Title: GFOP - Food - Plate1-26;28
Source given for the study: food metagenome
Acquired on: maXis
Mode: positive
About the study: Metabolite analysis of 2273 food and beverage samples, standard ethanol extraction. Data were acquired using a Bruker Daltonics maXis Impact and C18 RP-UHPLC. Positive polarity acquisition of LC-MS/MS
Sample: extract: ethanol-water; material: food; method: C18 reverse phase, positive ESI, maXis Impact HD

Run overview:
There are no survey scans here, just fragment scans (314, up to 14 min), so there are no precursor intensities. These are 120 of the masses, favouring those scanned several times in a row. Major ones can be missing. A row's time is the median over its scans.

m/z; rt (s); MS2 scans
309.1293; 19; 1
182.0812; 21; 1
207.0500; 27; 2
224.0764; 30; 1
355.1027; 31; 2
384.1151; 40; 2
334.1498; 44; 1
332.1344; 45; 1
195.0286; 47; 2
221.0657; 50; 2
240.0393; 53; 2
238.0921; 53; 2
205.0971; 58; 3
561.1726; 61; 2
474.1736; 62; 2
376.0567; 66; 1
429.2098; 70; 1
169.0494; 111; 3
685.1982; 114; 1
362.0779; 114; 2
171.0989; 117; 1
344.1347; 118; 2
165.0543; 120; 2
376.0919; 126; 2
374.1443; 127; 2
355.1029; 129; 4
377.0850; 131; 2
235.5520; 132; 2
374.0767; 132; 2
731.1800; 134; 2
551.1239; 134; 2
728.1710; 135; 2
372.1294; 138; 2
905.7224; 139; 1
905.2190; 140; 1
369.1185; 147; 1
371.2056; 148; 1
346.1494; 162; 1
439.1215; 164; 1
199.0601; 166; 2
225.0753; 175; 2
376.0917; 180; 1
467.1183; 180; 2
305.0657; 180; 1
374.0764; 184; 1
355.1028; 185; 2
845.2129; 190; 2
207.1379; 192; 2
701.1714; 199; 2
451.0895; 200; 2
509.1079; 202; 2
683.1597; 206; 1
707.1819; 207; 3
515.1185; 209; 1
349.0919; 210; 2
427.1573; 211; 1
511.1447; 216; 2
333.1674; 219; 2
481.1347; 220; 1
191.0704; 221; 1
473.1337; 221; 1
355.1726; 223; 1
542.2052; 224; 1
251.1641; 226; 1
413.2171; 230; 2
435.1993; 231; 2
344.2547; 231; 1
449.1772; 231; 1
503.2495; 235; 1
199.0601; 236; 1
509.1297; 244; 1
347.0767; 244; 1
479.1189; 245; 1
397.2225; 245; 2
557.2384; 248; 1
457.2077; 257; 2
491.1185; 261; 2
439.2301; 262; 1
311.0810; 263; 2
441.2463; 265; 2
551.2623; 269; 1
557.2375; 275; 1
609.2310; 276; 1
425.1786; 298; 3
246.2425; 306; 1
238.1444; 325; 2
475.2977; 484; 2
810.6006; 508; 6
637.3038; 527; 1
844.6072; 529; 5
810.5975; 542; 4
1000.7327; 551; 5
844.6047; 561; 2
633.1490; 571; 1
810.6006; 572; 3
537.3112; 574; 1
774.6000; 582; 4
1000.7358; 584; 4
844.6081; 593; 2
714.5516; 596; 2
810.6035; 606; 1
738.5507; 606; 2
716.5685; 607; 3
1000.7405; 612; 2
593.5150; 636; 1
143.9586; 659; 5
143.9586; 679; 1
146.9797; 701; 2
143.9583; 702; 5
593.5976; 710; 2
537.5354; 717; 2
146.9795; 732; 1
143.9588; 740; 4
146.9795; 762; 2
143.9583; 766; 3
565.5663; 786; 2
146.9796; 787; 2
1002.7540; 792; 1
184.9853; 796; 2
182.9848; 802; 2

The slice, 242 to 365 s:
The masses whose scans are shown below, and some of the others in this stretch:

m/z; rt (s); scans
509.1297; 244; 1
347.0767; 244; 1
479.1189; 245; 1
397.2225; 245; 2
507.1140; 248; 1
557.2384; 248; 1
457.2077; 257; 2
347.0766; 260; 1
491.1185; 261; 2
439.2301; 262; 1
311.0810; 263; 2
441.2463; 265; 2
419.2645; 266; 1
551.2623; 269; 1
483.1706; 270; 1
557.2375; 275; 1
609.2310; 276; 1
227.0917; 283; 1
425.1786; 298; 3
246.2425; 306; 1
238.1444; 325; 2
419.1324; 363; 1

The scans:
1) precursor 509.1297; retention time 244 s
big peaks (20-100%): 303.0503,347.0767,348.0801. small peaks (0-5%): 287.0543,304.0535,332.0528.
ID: [M+H]+ of C23H24O13. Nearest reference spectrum Syringetin-3-O-glucoside, COc1cc(-c2oc3cc(O)cc(O)c3c(=O)c2OC2OC(CO)C(O)C(O)C2O)cc(OC)c1O; the fit is partial, so an isomer is as likely.
Peaks: 303.0503 C15H11O7+; 347.0767 C17H15O8+ (loss of C6H10O5)

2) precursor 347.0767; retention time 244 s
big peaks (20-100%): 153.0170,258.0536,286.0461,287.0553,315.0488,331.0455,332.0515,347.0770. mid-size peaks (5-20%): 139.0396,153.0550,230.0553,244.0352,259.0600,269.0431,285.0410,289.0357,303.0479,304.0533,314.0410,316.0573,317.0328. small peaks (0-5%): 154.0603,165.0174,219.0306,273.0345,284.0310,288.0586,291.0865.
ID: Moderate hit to Syringetin, COc1cc(-c2oc3cc(O)cc(O)c3c(=O)c2O)cc(OC)c1O; C17H14O8 as [M+H]+. The formula is firmer than the structure.
Peaks: 153.0170 C7H5O4+ (loss of C10H10O4); 153.0550 C8H9O3+ (loss of C9H6O5); 165.0174 C8H5O4+ (loss of C9H10O4); 259.0600 C14H11O5+ (loss of C3H4O3); 269.0431 C15H9O5+ (loss of C2H6O3); 286.0461 C15H10O6+•; 287.0553 C15H11O6+ (loss of C2H4O2); 291.0865 C15H15O6+ (loss of C2O2); 303.0479 C15H11O7+ (loss of C2H4O); 314.0410 C16H10O7+•; 315.0488 C16H11O7+ (loss of CH4O); 331.0455 C16H11O8+ (loss of CH4); 332.0515 C16H12O8+•; 347.0770 precursor

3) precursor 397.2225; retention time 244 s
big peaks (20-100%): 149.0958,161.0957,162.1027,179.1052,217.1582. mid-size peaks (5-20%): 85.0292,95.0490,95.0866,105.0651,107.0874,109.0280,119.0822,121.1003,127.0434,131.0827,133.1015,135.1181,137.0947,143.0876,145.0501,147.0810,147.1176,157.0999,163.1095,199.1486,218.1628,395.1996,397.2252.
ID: The ion is C21H33O7+. Confidence 1.00.
Peaks: 95.0490 C6H7O+; 109.0280 C6H5O2+; 121.1003 C9H13+; 133.1015 C10H13+; 145.0501 C6H9O4+; 147.0810 C10H11O+; 149.0958 C10H13O+; 157.0999 C12H13+; 161.0957 C11H13O+; 162.1027 C11H14O+•; 179.1052 C11H15O2+; 199.1486 C15H19+ (loss of C6H14O7); 217.1582 C15H21O+ (loss of C6H12O6); 397.2252 precursor

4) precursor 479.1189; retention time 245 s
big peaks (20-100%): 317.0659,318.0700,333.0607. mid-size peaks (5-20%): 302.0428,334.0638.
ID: C22H22O12, [M+H]+: Isorhamnetin-3-O-glucoside or an isomer (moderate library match). COc1cc(-c2oc3cc(O)cc(O)c3c(=O)c2OC2OC(CO)C(O)C(O)C2O)ccc1O. (Flavonoids).
Peaks: 317.0659 C16H13O7+ (loss of C6H10O5)

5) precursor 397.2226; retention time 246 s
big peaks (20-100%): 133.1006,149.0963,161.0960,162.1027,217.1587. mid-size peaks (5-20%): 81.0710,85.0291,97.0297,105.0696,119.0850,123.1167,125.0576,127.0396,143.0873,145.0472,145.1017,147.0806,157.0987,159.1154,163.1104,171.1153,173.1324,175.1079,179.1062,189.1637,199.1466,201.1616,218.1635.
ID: The ion is C21H33O7+. Confidence 1.00.
Peaks: 85.0291 C4H5O2+; 105.0696 C8H9+; 119.0850 C9H11+; 123.1167 C9H15+; 127.0396 C6H7O3+; 133.1006 C10H13+; 145.1017 C11H13+; 147.0806 C10H11O+; 149.0963 C10H13O+; 159.1154 C12H15+; 161.0960 C11H13O+; 162.1027 C11H14O+•; 163.1104 C11H15O+; 173.1324 C13H17+; 179.1062 C11H15O2+; 189.1637 C14H21+; 199.1466 C15H19+ (loss of C6H14O7); 217.1587 C15H21O+ (loss of C6H12O6)

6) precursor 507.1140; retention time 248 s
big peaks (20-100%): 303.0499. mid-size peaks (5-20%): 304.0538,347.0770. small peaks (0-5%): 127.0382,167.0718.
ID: [M+H]+, C23H22O13, CC(=O)OCC1OC(Oc2c(-c3ccc(O)c(O)c3)oc3cc(O)cc(O)c3c2=O)C(O)C(O)C1O, Quercetin-3-O-glucosyl-6''-acetate [level 2] Stereochemistry is not determined. Class: Flavonoids.
Peaks: 127.0382 C6H7O3+; 303.0499 C15H11O7+

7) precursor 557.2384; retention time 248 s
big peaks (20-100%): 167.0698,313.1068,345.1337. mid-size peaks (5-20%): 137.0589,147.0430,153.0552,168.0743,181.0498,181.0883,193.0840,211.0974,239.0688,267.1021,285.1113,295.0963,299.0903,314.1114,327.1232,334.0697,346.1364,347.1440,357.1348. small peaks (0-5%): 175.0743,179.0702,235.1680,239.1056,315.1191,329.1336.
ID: The ion is C30H37O10+. Confidence 0.91.
Peaks: 137.0589 C8H9O2+; 147.0430 C9H7O2+; 153.0552 C8H9O3+; 167.0698 C9H11O3+; 175.0743 C11H11O2+; 179.0702 C10H11O3+; 181.0498 C9H9O4+; 235.1680 C15H23O2+; 239.0688 C15H11O3+; 239.1056 C16H15O2+; 267.1021 C17H15O3+; 285.1113 C17H17O4+; 295.0963 C18H15O4+; 299.0903 C17H15O5+; 313.1068 C18H17O5+; 327.1232 C19H19O5+; 345.1337 C19H21O6+

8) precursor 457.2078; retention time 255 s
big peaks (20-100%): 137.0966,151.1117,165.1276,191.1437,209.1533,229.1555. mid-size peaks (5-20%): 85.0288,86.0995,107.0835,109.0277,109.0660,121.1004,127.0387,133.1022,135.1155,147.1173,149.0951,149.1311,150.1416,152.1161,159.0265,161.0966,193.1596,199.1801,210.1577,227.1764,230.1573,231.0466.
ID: Likely formula C22H32O10 ([M+H]+, ion C22H33O10+). Confidence 0.92.
Peaks: 85.0288 C4H5O2+; 109.0277 C6H5O2+; 121.1004 C9H13+; 127.0387 C6H7O3+; 135.1155 C10H15+; 137.0966 C9H13O+; 147.1173 C11H15+; 149.0951 C10H13O+; 149.1311 C11H17+; 151.1117 C10H15O+; 161.0966 C11H13O+; 165.1276 C11H17O+; 191.1437 C13H19O+; 209.1533 C13H21O2+
Ranked candidates for C22H32O10 [M+H]+: CC1=CC(=O)CC(C)(C)C1C=CC(C)OC1OC(COC(=O)CC(=O)O)C(O)C(O)C1O (in silico) (0.15); other (0.85)

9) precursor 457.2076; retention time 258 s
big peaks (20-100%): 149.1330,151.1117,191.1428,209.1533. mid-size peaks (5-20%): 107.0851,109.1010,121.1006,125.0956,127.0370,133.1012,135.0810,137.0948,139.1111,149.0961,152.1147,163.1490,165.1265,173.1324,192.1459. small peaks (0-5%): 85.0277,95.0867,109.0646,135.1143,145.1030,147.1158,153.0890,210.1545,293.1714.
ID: Likely formula C22H32O10 ([M+H]+, ion C22H33O10+). Confidence 0.89.
Peaks: 107.0851 C8H11+; 109.0646 C7H9O+; 109.1010 C8H13+; 121.1006 C9H13+; 125.0956 C8H13O+; 133.1012 C10H13+; 135.0810 C9H11O+; 137.0948 C9H13O+; 139.1111 C9H15O+; 149.0961 C10H13O+; 149.1330 C11H17+; 151.1117 C10H15O+; 165.1265 C11H17O+; 173.1324 C13H17+; 191.1428 C13H19O+; 209.1533 C13H21O2+
Ranked candidates for C22H32O10 [M+H]+: CC1=CC(=O)CC(C)(C)C1C=CC(C)OC1OC(COC(=O)CC(=O)O)C(O)C(O)C1O (in silico) (0.14); other (0.86)

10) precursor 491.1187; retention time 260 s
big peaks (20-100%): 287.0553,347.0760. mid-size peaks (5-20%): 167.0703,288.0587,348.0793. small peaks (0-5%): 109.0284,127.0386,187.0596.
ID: Likely formula C23H22O12 ([M+H]+, ion C23H23O12+). Confidence 0.98. Likely class: Flavonoids.
Peaks: 127.0386 C6H7O3+; 167.0703 C9H11O3+; 287.0553 C15H11O6+; 347.0760 C17H15O8+ (loss of C6H8O4)

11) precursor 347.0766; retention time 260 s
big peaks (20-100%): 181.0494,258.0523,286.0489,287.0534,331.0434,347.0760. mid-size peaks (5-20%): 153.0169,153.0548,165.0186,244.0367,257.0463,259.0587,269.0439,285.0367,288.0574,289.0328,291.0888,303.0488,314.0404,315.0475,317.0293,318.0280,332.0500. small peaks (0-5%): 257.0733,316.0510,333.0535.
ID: Tentative: Syringetin (C17H14O8, [M+H]+), COc1cc(-c2oc3cc(O)cc(O)c3c(=O)c2O)cc(OC)c1O, or a close isomer.
Peaks: 153.0169 C7H5O4+ (loss of C10H10O4); 153.0548 C8H9O3+ (loss of C9H6O5); 165.0186 C8H5O4+ (loss of C9H10O4); 181.0494 C9H9O4+ (loss of C8H6O4); 258.0523 C14H10O5+•; 259.0587 C14H11O5+ (loss of C3H4O3); 269.0439 C15H9O5+ (loss of C2H6O3); 287.0534 C15H11O6+ (loss of C2H4O2); 303.0488 C15H11O7+ (loss of C2H4O); 314.0404 C16H10O7+•; 315.0475 C16H11O7+ (loss of CH4O); 331.0434 C16H11O8+ (loss of CH4); 332.0500 C16H12O8+•; 347.0760 precursor

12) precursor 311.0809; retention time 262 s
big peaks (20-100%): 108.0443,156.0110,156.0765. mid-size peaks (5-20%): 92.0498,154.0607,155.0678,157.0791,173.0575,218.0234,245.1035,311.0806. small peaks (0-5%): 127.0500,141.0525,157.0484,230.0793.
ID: [M+H]+ of C12H14N4O4S, probably Sulfadimethoxine, COc1cc(NS(=O)(=O)c2ccc(N)cc2)nc(OC)n1. Confidence 0.79. Likely class: Benzene and substituted derivatives.
Peaks: 92.0498 C6H6N+; 108.0443 C6H6NO+; 127.0500 C5H7N2O2+ (loss of C7H8N2O2S); 154.0607 C6H8N3O2+ (loss of C6H7NO2S); 156.0110 C6H6NO2S+ (loss of C6H9N3O2); 156.0765 C6H10N3O2+ (loss of C6H5NO2S); 218.0234 C6H8N3O4S+ (loss of C6H7N); 245.1035 C12H13N4O2+ (loss of H2O2S); 311.0806 precursor
Ranked candidates for C12H14N4O4S [M+H]+: Sulfadimethoxine, COc1cc(NS(=O)(=O)c2ccc(N)cc2)nc(OC)n1 (0.79); sulphamoprine, COc1cc(OC)nc(NS(=O)(=O)c2ccc(N)cc2)n1 (0.09); Sulfadoxine, COc1ncnc(NS(=O)(=O)c2ccc(N)cc2)c1OC (0.05); other (0.07)

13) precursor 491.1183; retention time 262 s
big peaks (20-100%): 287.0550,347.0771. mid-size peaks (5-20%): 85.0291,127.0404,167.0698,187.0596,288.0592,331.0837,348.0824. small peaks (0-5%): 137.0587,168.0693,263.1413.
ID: Likely formula C23H22O12 ([M+H]+, ion C23H23O12+). Confidence 0.97.
Peaks: 85.0291 C4H5O2+; 167.0698 C9H11O3+; 187.0596 C8H11O5+; 287.0550 C15H11O6+; 347.0771 C17H15O8+ (loss of C6H8O4)

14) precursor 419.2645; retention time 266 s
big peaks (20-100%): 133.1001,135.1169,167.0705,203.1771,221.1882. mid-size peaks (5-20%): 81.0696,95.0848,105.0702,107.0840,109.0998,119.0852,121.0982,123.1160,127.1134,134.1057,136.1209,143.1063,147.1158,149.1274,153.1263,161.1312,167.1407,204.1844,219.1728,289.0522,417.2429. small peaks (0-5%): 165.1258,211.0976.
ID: Likely formula C21H38O8 ([M+H]+, ion C21H39O8+). Confidence 0.92.
Peaks: 81.0696 C6H9+; 95.0848 C7H11+; 105.0702 C8H9+; 119.0852 C9H11+; 123.1160 C9H15+; 133.1001 C10H13+; 135.1169 C10H15+; 143.1063 C8H15O2+; 147.1158 C11H15+; 153.1263 C10H17O+; 161.1312 C12H17+; 167.0705 C9H11O3+; 219.1728 C15H23O+; 221.1882 C15H25O+ (loss of C6H14O7)

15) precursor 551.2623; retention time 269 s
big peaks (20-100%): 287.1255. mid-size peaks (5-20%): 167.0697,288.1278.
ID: The ion is C30H40NaO8+. Confidence 0.92.
Peaks: 167.0697 C9H11O3+

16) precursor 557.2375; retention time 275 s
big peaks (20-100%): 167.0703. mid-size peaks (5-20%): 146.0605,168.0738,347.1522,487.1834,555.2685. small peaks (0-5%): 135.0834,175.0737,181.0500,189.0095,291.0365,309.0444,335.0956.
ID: Ion formula probably C30H37O10+. Confidence 0.56.
Peaks: 167.0703 C9H11O3+; 181.0500 C9H9O4+; 335.0956 C13H19O10+

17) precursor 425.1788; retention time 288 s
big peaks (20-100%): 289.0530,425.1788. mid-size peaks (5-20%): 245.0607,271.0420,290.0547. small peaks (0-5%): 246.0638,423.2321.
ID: Likely formula C19H30O9 ([M+Na]+, ion C19H30NaO9+). Confidence 0.98.
Peaks: 271.0420 C9H12NaO8+ (loss of C10H18O); 425.1788 precursor

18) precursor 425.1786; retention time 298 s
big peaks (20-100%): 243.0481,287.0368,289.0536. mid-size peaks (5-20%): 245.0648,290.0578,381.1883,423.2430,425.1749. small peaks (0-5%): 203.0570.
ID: Likely formula C19H30O9 ([M+Na]+, ion C19H30NaO9+). Confidence 0.97.
Peaks: 245.0648 C10H13O7+ (loss of C9H17NaO2); 287.0368 C9H12NaO9+ (loss of C10H18); 381.1883 C18H30NaO7+ (loss of CO2); 425.1749 precursor
Ranked candidates for C19H30O9 [M+Na]+: C=CC(C)(CCC=C(C)C)OC1OC(COC(=O)CC(=O)O)C(O)C(O)C1O (0.49); CC(C)=CCCC(C)=CCOC1OC(COC(=O)CC(=O)O)C(O)C(O)C1O (0.18); other (0.33)

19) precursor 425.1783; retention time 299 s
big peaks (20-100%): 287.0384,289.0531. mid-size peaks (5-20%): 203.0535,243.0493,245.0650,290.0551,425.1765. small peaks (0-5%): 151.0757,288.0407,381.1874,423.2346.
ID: Likely formula C19H30O9 ([M+Na]+, ion C19H30NaO9+). Confidence 0.97.
Peaks: 151.0757 C9H11O2+; 203.0535 C8H11O6+; 243.0493 C10H11O7+ (loss of C9H19NaO2); 245.0650 C10H13O7+ (loss of C9H17NaO2); 425.1765 precursor
Ranked candidates for C19H30O9 [M+Na]+: C=CC(C)(CCC=C(C)C)OC1OC(COC(=O)CC(=O)O)C(O)C(O)C1O (0.49); CC(C)=CCCC(C)=CCOC1OC(COC(=O)CC(=O)O)C(O)C(O)C1O (0.18); other (0.33)

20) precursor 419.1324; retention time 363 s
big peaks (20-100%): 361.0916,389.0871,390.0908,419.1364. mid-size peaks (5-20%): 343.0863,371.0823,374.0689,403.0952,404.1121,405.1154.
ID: Likely formula C21H22O9 ([M+H]+, ion C21H23O9+). This ion alone may not settle the call. Confidence 0.73.
Peaks: 361.0916 C18H17O8+ (loss of C3H6O); 389.0871 C19H17O9+ (loss of C2H6); 405.1154 C20H21O9+ (loss of CH2); 419.1364 precursor

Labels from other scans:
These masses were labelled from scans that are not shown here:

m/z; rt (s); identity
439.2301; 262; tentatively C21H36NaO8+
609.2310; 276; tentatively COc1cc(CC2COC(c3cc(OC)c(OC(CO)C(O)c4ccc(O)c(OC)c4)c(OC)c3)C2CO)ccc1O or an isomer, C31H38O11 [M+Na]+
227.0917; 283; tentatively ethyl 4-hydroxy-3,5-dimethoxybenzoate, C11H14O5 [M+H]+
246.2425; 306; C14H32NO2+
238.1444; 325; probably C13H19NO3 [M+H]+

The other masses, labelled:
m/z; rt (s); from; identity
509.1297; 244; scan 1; tentatively Syringetin-3-O-glucoside or an isomer, C23H24O13 [M+H]+
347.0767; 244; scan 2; tentatively Syringetin or an isomer, C17H14O8 [M+H]+
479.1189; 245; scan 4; tentatively Isorhamnetin-3-O-glucoside or an isomer, C22H22O12 [M+H]+
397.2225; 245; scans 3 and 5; C21H33O7+
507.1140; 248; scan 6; putatively Quercetin-3-O-glucosyl-6''-acetate or an isomer, C23H22O13 [M+H]+
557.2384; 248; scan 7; C30H37O10+
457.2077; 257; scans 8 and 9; probably C22H32O10 [M+H]+
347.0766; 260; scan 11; tentatively Syringetin or an isomer, C17H14O8 [M+H]+
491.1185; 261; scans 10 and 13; probably C23H22O12 [M+H]+
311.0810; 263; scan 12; likely Sulfadimethoxine, C12H14N4O4S [M+H]+, often an added standard
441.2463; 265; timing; probably [M+Na]+ of the molecule that gives 419.2645 (C21H38O8)
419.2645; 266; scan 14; probably C21H38O8 [M+H]+
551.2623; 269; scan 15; C30H40NaO8+
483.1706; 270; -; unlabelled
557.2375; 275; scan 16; tentatively C30H37O10+
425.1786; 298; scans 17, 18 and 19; probably C19H30O9 [M+Na]+
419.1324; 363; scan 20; probably C21H22O9 [M+H]+

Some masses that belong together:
- At 266 s, 2 masses probably come from one molecule, C21H38O8: 419.2645 [M+H]+ and 441.2463 [M+Na]+.